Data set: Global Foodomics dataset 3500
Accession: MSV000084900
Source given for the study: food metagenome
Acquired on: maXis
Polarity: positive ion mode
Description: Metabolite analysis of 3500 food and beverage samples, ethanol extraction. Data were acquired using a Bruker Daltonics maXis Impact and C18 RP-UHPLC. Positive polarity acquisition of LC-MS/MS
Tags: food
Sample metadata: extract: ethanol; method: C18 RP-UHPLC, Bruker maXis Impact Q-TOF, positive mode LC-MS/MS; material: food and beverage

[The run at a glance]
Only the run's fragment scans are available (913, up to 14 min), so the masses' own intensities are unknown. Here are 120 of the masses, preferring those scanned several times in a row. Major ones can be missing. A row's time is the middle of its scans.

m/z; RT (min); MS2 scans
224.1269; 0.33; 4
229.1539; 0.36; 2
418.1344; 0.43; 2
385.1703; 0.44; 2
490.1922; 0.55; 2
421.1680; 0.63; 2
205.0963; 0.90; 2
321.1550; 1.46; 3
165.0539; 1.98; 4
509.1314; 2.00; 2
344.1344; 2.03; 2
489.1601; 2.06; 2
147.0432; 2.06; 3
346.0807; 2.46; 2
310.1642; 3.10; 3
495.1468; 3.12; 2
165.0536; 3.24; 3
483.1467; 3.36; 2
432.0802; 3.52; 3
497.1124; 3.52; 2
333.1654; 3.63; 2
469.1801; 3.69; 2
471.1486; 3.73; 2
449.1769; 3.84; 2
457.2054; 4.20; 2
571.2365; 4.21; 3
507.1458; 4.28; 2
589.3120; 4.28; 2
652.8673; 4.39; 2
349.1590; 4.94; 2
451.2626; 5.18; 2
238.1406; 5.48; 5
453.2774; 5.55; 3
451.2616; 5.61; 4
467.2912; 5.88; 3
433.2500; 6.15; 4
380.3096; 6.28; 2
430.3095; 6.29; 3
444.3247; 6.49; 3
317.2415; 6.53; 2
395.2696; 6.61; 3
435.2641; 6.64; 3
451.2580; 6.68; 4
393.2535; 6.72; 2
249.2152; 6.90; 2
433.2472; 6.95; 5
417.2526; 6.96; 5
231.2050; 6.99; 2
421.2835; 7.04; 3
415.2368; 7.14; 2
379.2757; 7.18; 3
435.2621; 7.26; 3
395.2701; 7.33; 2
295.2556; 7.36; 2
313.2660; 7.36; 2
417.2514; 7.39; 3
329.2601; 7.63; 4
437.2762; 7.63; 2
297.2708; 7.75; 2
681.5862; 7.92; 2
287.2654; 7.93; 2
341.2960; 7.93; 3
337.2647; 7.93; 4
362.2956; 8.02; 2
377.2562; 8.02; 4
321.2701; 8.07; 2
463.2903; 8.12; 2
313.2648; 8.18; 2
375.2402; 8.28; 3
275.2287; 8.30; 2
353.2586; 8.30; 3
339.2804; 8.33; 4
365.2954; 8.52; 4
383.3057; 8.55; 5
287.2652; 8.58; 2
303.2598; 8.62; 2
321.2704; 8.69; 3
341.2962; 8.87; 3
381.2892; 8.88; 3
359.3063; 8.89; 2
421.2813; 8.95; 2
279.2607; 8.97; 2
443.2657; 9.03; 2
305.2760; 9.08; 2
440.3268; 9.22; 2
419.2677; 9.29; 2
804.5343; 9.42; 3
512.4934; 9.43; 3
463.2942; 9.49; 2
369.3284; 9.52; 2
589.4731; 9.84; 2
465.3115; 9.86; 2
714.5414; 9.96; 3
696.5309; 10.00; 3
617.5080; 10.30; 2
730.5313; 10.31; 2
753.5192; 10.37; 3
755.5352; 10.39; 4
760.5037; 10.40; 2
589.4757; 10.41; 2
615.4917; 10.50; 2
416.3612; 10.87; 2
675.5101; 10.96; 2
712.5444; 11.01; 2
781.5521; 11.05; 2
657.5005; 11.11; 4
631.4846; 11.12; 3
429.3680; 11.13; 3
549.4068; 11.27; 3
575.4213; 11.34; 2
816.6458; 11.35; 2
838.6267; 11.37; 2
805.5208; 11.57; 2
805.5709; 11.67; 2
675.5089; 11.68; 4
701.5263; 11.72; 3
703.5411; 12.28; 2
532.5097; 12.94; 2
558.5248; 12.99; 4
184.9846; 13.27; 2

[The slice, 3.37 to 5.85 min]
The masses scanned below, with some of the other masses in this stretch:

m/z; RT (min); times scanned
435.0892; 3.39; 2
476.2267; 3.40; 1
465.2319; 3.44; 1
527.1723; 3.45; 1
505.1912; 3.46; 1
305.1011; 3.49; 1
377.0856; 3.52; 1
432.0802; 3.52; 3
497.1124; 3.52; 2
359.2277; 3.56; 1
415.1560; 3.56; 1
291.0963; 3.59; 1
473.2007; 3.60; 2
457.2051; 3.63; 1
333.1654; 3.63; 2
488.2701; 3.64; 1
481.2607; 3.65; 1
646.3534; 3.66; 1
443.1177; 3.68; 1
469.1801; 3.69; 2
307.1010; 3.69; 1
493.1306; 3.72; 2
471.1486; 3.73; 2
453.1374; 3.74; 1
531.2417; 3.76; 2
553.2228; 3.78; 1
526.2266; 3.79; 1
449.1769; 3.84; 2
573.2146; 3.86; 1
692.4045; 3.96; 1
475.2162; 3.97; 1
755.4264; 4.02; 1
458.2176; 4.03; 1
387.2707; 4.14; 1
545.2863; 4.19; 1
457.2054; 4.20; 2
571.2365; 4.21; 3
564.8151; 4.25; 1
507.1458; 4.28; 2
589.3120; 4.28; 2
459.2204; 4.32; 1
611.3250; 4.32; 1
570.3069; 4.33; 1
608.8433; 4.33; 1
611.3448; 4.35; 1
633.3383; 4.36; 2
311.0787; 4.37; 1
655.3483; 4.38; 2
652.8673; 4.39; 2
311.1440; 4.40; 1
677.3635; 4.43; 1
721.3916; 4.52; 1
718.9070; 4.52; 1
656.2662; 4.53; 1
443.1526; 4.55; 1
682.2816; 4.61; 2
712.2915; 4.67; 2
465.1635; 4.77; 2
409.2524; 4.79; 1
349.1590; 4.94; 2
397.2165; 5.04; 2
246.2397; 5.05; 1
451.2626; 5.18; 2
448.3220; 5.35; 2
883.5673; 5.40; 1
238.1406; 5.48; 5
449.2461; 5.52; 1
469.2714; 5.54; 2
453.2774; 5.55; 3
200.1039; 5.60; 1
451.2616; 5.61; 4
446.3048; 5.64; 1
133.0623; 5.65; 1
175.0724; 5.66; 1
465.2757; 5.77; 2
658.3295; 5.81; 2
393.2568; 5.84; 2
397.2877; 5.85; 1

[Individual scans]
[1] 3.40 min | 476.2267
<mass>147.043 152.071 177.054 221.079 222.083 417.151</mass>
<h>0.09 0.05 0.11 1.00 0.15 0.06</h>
Best ion formula, uncertain: C25H34NO8+.
Fragment ions:
  147.043 = C9H7O2+
  177.054 = C10H9O3+
  221.079 = C12H13O4+
  417.151 = C22H25O8+ (loss of C3H9N)

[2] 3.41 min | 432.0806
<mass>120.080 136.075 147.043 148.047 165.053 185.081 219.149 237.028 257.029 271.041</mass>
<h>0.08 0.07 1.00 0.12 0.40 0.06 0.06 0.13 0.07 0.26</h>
Formula candidates: C15H19N3O10P+ 0.48. Fragments with one fitting formula: 120.080 C8H10N+.

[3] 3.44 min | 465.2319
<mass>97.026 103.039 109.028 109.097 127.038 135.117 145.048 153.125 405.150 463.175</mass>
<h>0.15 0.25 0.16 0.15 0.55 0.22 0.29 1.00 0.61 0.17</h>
Fragments with one fitting formula: 135.117 C10H15+, 103.039 C4H7O3+.

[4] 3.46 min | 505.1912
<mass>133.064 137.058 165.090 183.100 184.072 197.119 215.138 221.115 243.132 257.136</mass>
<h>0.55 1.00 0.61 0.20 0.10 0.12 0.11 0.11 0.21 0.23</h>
C22H33O13+; most likely C22H32O13 as [M+H]+. No structure assigned.
Ranked candidates for C22H32O13 [M+H]+:
  0.18 COc1cc(CCCO)ccc1OC(CO)COC1OC(COC(=O)CC(=O)O)C(O)C(O)C1O (in silico)
  0.82 other
Fragment ions:
  133.064 = C9H9O+
  137.058 = C8H9O2+
  165.090 = C10H13O2+
  183.100 = C10H15O3+
  221.115 = C13H17O3+
  257.136 = C13H21O5+

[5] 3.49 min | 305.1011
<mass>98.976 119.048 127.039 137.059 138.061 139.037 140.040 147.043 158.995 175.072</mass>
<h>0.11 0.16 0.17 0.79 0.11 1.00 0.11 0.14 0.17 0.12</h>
Fragments with one fitting formula: 127.039 C6H7O3+.

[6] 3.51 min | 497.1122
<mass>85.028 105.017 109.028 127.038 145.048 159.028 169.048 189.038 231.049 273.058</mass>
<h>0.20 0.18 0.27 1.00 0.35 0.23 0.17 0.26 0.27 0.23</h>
Best ion formula, uncertain: C18H25O16+.
Fragment ions:
  85.028 = C4H5O2+
  105.017 = C3H5O4+
  109.028 = C6H5O2+
  127.038 = C6H7O3+
  145.048 = C6H9O4+
  159.028 = C6H7O5+
  169.048 = C8H9O4+
  189.038 = C7H9O6+
  231.049 = C9H11O7+
  273.058 = C11H13O8+

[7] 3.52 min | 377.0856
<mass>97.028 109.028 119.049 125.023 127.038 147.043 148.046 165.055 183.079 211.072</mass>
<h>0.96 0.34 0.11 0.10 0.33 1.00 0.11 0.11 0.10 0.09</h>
Best ion formula, uncertain: C18H17O9+.
Fragment ions:
  97.028 = C5H5O2+
  109.028 = C6H5O2+
  119.049 = C8H7O+
  125.023 = C6H5O3+
  127.038 = C6H7O3+
  147.043 = C9H7O2+
  165.055 = C9H9O3+
  183.079 = C13H11O+ (loss of C5H6O8)

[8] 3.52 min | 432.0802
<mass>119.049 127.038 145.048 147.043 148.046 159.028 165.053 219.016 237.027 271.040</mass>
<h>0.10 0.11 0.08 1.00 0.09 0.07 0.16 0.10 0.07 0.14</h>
Formula candidates: C15H19N3O10P+ 0.68. Top candidate: [M+H]+ of C15H18N3O10P. Assuming C15H19N3O10P+: peaks explained: 219.016 C6H8N2O5P+, 165.053 C9H9O3+, 159.028 C6H7O5+, 147.043 C9H7O2+, 145.048 C6H9O4+, 127.038 C6H7O3+, 119.049 C8H7O+.

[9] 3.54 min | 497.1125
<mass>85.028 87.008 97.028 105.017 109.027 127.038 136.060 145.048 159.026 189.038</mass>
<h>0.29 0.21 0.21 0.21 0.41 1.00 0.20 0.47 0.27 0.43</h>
Best ion formula, uncertain: C18H25O16+.
Fragment ions:
  85.028 = C4H5O2+
  87.008 = C3H3O3+
  97.028 = C5H5O2+
  105.017 = C3H5O4+
  109.027 = C6H5O2+
  127.038 = C6H7O3+
  145.048 = C6H9O4+
  189.038 = C7H9O6+

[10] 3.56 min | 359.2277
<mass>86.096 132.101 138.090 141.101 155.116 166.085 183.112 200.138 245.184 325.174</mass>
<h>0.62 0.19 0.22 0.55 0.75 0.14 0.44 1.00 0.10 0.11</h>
C16H31N4O5+; most likely C16H30N4O5 as [M+H]+. No structure assigned.
Fragment ions:
  86.096 = C5H12N+
  132.101 = C6H14NO2+
  138.090 = C8H12NO+
  141.101 = C7H13N2O+
  155.116 = C8H15N2O+
  166.085 = C9H12NO2+ (loss of C7H19N3O3)
  183.112 = C9H15N2O2+ (loss of C7H16N2O3)
  200.138 = C9H18N3O2+ (loss of C7H13NO3)
  245.184 = C12H25N2O3+ (loss of C4H6N2O2)

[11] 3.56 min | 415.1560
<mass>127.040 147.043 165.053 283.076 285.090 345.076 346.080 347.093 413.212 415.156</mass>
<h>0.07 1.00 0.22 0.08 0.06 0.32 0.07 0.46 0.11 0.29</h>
C17H28NaO10+; most likely C17H28O10 as [M+Na]+. No structure assigned. This scan alone may not settle the call.
Ranked candidates for C17H28O10 [M+Na]+:
  0.11 C=CC(C)(C)OC1OC(COC(=O)CC(C)(O)CC(=O)O)C(O)C(O)C1O (in silico)
  0.03 CC(C)=CCOC1OC(COC(=O)CC(C)(O)CC(=O)O)C(O)C(O)C1O (in silico)
  0.86 other
Fragment ions:
  147.043 = C9H7O2+
  165.053 = C9H9O3+
  283.076 = C11H16NaO7+ (loss of C6H12O3)
  345.076 = C12H18NaO10+ (loss of C5H10)
  347.093 = C12H20NaO10+ (loss of C5H8)
  415.156 = C17H28NaO10+ (precursor)

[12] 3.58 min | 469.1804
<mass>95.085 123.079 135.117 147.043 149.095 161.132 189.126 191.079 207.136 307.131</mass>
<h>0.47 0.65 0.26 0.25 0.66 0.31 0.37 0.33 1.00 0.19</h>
Best ion formula, uncertain: C21H29N2O10+. This scan alone may not settle the call.
Fragment ions:
  95.085 = C7H11+
  135.117 = C10H15+
  147.043 = C9H7O2+
  149.095 = C10H13O+
  161.132 = C12H17+
  189.126 = C13H17O+
  191.079 = C10H11N2O2+
  207.136 = C13H19O2+
  307.131 = C20H19O3+

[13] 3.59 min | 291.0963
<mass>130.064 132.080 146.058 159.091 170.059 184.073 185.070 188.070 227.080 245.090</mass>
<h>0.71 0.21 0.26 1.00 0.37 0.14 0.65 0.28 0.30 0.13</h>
[M+H]+ of C14H14N2O5; best candidate, uncertain: Malonyltryptophan, O=C(O)CC(=O)NC(Cc1c[nH]c2ccccc12)C(=O)O.
Ranked candidates for C14H14N2O5 [M+H]+:
  0.66 Malonyltryptophan, O=C(O)CC(=O)NC(Cc1c[nH]c2ccccc12)C(=O)O
  0.34 other
Fragment ions:
  130.064 = C9H8N+ (loss of C5H7NO5)
  132.080 = C9H10N+ (loss of C5H5NO5)
  146.058 = C9H8NO+ (loss of C5H7NO4)
  159.091 = C10H11N2+ (loss of C4H4O5)
  170.059 = C11H8NO+ (loss of C3H7NO4)
  185.070 = C11H9N2O+ (loss of C3H6O4)
  188.070 = C11H10NO2+ (loss of C3H5NO3)
  227.080 = C13H11N2O2+ (loss of CH2O2 + H2O)
  245.090 = C13H13N2O3+ (loss of CH2O2)

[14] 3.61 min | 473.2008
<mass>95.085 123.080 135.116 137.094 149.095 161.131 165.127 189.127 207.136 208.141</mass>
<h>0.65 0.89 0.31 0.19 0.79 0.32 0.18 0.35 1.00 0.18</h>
The ion is C22H33O11+.
Fragment ions:
  95.085 = C7H11+
  123.080 = C8H11O+
  135.116 = C10H15+
  137.094 = C9H13O+
  149.095 = C10H13O+
  161.131 = C12H17+
  165.127 = C11H17O+
  189.127 = C13H17O+
  207.136 = C13H19O2+

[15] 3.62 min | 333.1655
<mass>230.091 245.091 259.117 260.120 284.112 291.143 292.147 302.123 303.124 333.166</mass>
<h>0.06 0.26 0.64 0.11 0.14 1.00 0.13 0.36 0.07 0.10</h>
C15H21N6O3+; most likely C15H20N6O3 as [M+H]+. No structure assigned.
Fragment ions:
  230.091 = C12H12N3O2+ (loss of C3H9N3O)
  245.091 = C13H13N2O3+ (loss of C2H8N4)
  259.117 = C13H15N4O2+ (loss of C2H6N2O)
  284.112 = C14H14N5O2+
  291.143 = C14H19N4O3+ (loss of CH2N2)
  302.123 = C14H16N5O3+ (loss of CH5N)
  333.166 = C15H21N6O3+ (precursor)

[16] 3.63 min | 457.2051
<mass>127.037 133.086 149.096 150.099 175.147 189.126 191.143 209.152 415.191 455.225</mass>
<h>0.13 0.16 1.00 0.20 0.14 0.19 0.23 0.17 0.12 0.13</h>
Mass differences fit C2H2O to 415.191. Fragments with one fitting formula: 149.096 C10H13O+.

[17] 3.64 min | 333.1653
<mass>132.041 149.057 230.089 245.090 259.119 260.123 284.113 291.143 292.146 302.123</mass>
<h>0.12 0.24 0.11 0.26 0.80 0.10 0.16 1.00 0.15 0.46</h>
Best ion formula, uncertain: C15H21N6O3+.
Fragment ions:
  149.057 = C7H7N3O+•
  230.089 = C10H10N6O+•
  245.090 = C13H13N2O3+ (loss of C2H8N4)
  284.113 = C14H14N5O2+
  291.143 = C14H19N4O3+ (loss of CH2N2)
  302.123 = C14H16N5O3+ (loss of CH5N)

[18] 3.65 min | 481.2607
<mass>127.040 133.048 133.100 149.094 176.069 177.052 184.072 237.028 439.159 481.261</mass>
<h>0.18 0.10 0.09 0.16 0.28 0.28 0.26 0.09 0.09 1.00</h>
Fragments with one fitting formula: 133.100 C10H13+.

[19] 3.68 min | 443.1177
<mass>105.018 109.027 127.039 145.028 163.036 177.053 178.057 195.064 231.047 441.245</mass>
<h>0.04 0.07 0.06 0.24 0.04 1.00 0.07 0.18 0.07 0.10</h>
Formula candidates: C13H24N4O11P+ 0.12. Fragments with one fitting formula: 127.039 C6H7O3+.

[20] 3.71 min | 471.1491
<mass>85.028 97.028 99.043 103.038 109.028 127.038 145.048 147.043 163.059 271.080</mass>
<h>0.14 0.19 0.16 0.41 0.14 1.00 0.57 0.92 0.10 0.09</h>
C21H27O12+; most likely C21H26O12 as [M+H]+. No structure assigned.
Ranked candidates for C21H26O12 [M+H]+:
  0.10 CC(O)(CC(=O)O)CC(=O)OCC1OC(Oc2ccc(C=CC(=O)O)cc2)C(O)C(O)C1O (in silico)
  0.06 CC(O)(CC(=O)O)CC(=O)OCC1OC(OC(=O)C=Cc2ccc(O)cc2)C(O)C(O)C1O (in silico)
  0.84 other
Fragment ions:
  85.028 = C4H5O2+
  97.028 = C5H5O2+
  99.043 = C5H7O2+
  103.038 = C4H7O3+
  109.028 = C6H5O2+
  127.038 = C6H7O3+
  145.048 = C6H9O4+
  147.043 = C9H7O2+
  163.059 = C6H11O5+
  271.080 = C12H15O7+

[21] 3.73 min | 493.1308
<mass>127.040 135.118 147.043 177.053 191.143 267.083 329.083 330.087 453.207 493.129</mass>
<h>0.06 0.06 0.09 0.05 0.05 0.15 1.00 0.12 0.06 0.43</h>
Appears at about the same time as scan 20, and the two masses fit one molecule, C21H26O12, as [M+H]+ there and [M+Na]+ here. From this scan alone: Best ion formula, uncertain: C23H25O12+. This scan alone may not settle the call.
Fragment ions:
  147.043 = C9H7O2+
  177.053 = C10H9O3+
  267.083 = C13H15O6+
  329.083 = C14H17O9+ (loss of C9H8O3)
  493.129 = C23H25O12+ (precursor)

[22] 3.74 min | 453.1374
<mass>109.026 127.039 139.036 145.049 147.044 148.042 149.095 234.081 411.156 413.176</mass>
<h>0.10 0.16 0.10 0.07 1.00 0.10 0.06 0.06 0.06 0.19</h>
Best ion formula, uncertain: C19H26NaO11+.
Fragment ions:
  109.026 = C4H6NaO2+
  127.039 = C6H7O3+
  139.036 = C5H8NaO3+
  145.049 = C6H9O4+
  147.044 = C9H7O2+
  149.095 = C10H13O+

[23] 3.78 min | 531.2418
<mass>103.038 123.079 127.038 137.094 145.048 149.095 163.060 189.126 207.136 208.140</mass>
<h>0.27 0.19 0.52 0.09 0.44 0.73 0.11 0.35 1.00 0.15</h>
The ion is C25H39O12+.
Fragment ions:
  103.038 = C4H7O3+
  123.079 = C8H11O+
  127.038 = C6H7O3+
  145.048 = C6H9O4+
  149.095 = C10H13O+
  163.060 = C6H11O5+
  189.126 = C13H17O+
  207.136 = C13H19O2+

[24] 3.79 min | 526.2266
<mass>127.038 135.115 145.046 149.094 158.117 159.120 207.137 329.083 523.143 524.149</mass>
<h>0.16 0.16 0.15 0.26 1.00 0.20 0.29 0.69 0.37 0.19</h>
Fragments with one fitting formula: 135.115 C10H15+, 127.038 C6H7O3+.

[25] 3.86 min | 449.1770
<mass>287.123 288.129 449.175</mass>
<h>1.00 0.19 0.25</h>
C21H30NaO9+; most likely C21H30O9 as [M+Na]+. No structure assigned.
Fragment ions:
  287.123 = C15H20NaO4+ (loss of C6H10O5)
  449.175 = C21H30NaO9+ (precursor)

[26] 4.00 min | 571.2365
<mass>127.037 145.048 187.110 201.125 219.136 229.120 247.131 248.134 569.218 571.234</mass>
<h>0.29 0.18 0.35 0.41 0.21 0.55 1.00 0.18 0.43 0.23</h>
C27H39O13+; most likely C27H38O13 as [M+H]+. No structure assigned.
Ranked candidates for C27H38O13 [M+H]+:
  0.11 CC(C=CC1(O)C(C)=CC(=O)CC1(C)C)=CC(=O)OC(C)(CC(=O)O)CC(=O)OC1OC(CO)C(O)C(O)C1O (in silico)
  0.04 CC(C=CC1C(C)=CC(=O)CC1(C)C(=O)O)=CCOC1OC(COC(=O)CC(C)(O)CC(=O)O)C(O)C(O)C1O (in silico)
  0.85 other
Fragment ions:
  127.037 = C6H7O3+
  145.048 = C6H9O4+
  187.110 = C13H15O+
  219.136 = C14H19O2+
  229.120 = C15H17O2+
  247.131 = C15H19O3+
  571.234 = C27H39O13+ (precursor)

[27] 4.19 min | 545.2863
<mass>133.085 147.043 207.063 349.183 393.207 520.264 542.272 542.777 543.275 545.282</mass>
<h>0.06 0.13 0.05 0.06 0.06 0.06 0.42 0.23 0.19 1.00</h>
Fragments with one fitting formula: 133.085 C6H13O3+.

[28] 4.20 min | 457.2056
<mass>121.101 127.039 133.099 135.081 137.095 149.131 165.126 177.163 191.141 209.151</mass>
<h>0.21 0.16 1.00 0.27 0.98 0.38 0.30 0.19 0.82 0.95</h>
C22H33O10+; most likely C22H32O10 as [M+H]+. No structure assigned.
Ranked candidates for C22H32O10 [M+H]+:
  0.19 CC1=CC(=O)CC(C)(C)C1C=CC(C)OC1OC(COC(=O)CC(=O)O)C(O)C(O)C1O (in silico)
  0.81 other
Fragment ions:
  121.101 = C9H13+
  137.095 = C9H13O+
  149.131 = C11H17+
  165.126 = C11H17O+
  177.163 = C13H21+
  191.141 = C13H19O+

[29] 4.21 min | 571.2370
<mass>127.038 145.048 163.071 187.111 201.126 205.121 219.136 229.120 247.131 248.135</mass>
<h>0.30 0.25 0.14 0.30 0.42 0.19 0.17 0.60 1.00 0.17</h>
C27H39O13+; most likely C27H38O13 as [M+H]+. No structure assigned.
Ranked candidates for C27H38O13 [M+H]+:
  0.11 CC(C=CC1(O)C(C)=CC(=O)CC1(C)C)=CC(=O)OC(C)(CC(=O)O)CC(=O)OC1OC(CO)C(O)C(O)C1O (in silico)
  0.04 CC(C=CC1C(C)=CC(=O)CC1(C)C(=O)O)=CCOC1OC(COC(=O)CC(C)(O)CC(=O)O)C(O)C(O)C1O (in silico)
  0.85 other
Fragment ions:
  127.038 = C6H7O3+
  187.111 = C13H15O+
  201.126 = C14H17O+
  205.121 = C13H17O2+
  219.136 = C14H19O2+
  229.120 = C15H17O2+
  247.131 = C15H19O3+

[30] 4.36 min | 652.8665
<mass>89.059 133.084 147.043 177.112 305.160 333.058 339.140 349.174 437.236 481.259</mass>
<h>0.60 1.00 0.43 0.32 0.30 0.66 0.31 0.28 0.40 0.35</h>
Fragments with one fitting formula: 89.059 C4H9O2+. Possible markers: 89.059 (polyethylene glycol unit).

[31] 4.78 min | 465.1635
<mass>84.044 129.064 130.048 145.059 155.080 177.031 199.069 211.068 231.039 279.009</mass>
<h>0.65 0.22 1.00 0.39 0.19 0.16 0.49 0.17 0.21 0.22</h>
Fragments with one fitting formula: 145.059 C5H9N2O3+, 130.048 C5H8NO3+, 84.044 C4H6NO+. Possible markers: 84.044 (glutamate or glutamine fragment).

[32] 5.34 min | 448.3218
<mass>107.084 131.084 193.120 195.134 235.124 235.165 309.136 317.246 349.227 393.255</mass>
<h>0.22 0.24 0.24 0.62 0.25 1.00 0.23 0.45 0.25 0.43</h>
Fragments with one fitting formula: 107.084 C8H11+.

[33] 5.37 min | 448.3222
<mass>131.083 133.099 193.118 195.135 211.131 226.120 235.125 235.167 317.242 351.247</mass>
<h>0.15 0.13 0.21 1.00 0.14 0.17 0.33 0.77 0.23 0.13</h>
No confident match or formula.

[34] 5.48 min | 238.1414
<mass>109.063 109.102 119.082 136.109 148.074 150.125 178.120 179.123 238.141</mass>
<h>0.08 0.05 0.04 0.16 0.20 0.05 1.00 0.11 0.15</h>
Formula candidates: C11H21NNaO3+ 0.10. Mass differences fit C2H4O2 to 178.120.

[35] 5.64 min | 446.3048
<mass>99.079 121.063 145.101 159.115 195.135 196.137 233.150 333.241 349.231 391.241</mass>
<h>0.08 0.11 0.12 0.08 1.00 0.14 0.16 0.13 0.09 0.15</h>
Fragments with one fitting formula: 145.101 C11H13+.

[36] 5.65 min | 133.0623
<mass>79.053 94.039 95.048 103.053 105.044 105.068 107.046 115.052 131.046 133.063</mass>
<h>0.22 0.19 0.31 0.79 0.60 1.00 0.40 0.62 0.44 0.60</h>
Fragments with one fitting formula: 105.044 C6H5N2+, 94.039 C4H4N3+, 79.053 C6H7+.

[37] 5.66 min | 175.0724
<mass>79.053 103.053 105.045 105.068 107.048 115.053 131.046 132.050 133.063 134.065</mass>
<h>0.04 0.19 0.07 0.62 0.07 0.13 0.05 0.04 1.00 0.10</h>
Fragments with one fitting formula: 115.053 C9H7+, 103.053 C8H7+.

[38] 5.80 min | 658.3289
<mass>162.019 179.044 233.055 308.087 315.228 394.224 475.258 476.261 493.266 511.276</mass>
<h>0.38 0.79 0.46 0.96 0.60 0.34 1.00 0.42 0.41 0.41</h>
No confident match or formula.

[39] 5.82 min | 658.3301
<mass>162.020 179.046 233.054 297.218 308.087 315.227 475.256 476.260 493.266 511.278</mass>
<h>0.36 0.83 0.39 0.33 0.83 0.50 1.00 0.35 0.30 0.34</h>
No confident match or formula.

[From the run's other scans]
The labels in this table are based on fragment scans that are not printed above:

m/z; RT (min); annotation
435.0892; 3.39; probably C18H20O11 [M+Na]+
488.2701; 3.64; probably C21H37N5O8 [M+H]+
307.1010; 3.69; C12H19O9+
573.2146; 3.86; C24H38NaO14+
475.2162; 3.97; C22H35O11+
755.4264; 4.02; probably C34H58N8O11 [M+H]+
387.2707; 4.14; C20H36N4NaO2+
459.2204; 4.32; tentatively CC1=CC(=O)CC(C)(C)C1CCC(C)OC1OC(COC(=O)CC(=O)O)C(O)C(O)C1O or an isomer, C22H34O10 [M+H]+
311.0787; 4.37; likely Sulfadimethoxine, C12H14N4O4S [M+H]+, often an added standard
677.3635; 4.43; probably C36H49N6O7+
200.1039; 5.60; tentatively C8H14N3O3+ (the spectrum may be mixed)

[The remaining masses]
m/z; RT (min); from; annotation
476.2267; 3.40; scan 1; tentatively C25H34NO8+
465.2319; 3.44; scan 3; unknown
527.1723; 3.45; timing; probably [M+Na]+ of the molecule that gives 505.1912 (C22H32O13)
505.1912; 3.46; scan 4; probably C22H32O13 [M+H]+
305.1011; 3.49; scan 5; unknown
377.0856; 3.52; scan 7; tentatively C18H17O9+
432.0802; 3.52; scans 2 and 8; unknown
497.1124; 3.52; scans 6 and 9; tentatively C18H25O16+
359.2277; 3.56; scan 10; probably C16H30N4O5 [M+H]+
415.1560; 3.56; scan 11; probably C17H28O10 [M+Na]+
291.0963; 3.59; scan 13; tentatively Malonyltryptophan, C14H14N2O5 [M+H]+
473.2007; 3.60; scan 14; C22H33O11+
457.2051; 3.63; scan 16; unknown
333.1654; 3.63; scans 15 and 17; probably C15H20N6O3 [M+H]+
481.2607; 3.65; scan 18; unknown
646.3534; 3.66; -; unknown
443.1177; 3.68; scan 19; unknown
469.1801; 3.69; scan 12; tentatively C21H29N2O10+
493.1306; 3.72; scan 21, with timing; tentatively C23H25O12+, though it may just be [M+Na]+ of the molecule that gives 471.1486 (C21H26O12)
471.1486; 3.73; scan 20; probably C21H26O12 [M+H]+
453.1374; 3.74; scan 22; tentatively C19H26NaO11+
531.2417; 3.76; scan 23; C25H39O12+
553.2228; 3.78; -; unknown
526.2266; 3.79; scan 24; unknown
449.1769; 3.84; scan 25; probably C21H30O9 [M+Na]+
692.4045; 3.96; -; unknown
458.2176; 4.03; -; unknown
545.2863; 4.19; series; likely an ethoxylated polymer, in a series 44.026 Da apart in neutral mass
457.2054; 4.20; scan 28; probably C22H32O10 [M+H]+
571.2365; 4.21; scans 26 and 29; probably C27H38O13 [M+H]+
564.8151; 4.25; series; likely an ethoxylated polymer, in a series 44.026 Da apart in neutral mass
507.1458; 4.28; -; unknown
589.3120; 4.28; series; likely an ethoxylated polymer, in a series 44.026 Da apart in neutral mass
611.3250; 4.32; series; likely an ethoxylated polymer, in a series 44.026 Da apart in neutral mass
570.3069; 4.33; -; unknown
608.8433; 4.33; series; likely an ethoxylated polymer, in a series 44.026 Da apart in neutral mass
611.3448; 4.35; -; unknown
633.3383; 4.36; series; likely an ethoxylated polymer, in a series 44.026 Da apart in neutral mass
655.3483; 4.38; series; likely an ethoxylated polymer, in a series 44.026 Da apart in neutral mass
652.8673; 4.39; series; likely an ethoxylated polymer, in a series 44.026 Da apart in neutral mass
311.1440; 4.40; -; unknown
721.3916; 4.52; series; likely an ethoxylated polymer, in a series 44.026 Da apart in neutral mass
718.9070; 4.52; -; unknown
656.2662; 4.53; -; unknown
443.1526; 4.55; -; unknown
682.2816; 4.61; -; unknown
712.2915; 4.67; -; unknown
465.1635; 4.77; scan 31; unknown
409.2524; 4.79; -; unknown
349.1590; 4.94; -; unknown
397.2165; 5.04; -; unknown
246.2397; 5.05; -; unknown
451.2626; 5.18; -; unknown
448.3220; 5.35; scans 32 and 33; unknown
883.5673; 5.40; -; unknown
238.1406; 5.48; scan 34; unknown
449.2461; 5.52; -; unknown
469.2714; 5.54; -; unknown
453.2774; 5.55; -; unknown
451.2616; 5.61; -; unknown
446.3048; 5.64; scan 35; unknown
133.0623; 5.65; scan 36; unknown
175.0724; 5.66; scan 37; unknown
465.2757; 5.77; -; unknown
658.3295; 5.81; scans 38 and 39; unknown
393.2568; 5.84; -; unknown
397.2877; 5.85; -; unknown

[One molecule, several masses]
- At 3.46 min, 2 masses probably come from one molecule, C22H32O13: 505.1912 [M+H]+ and 527.1723 [M+Na]+.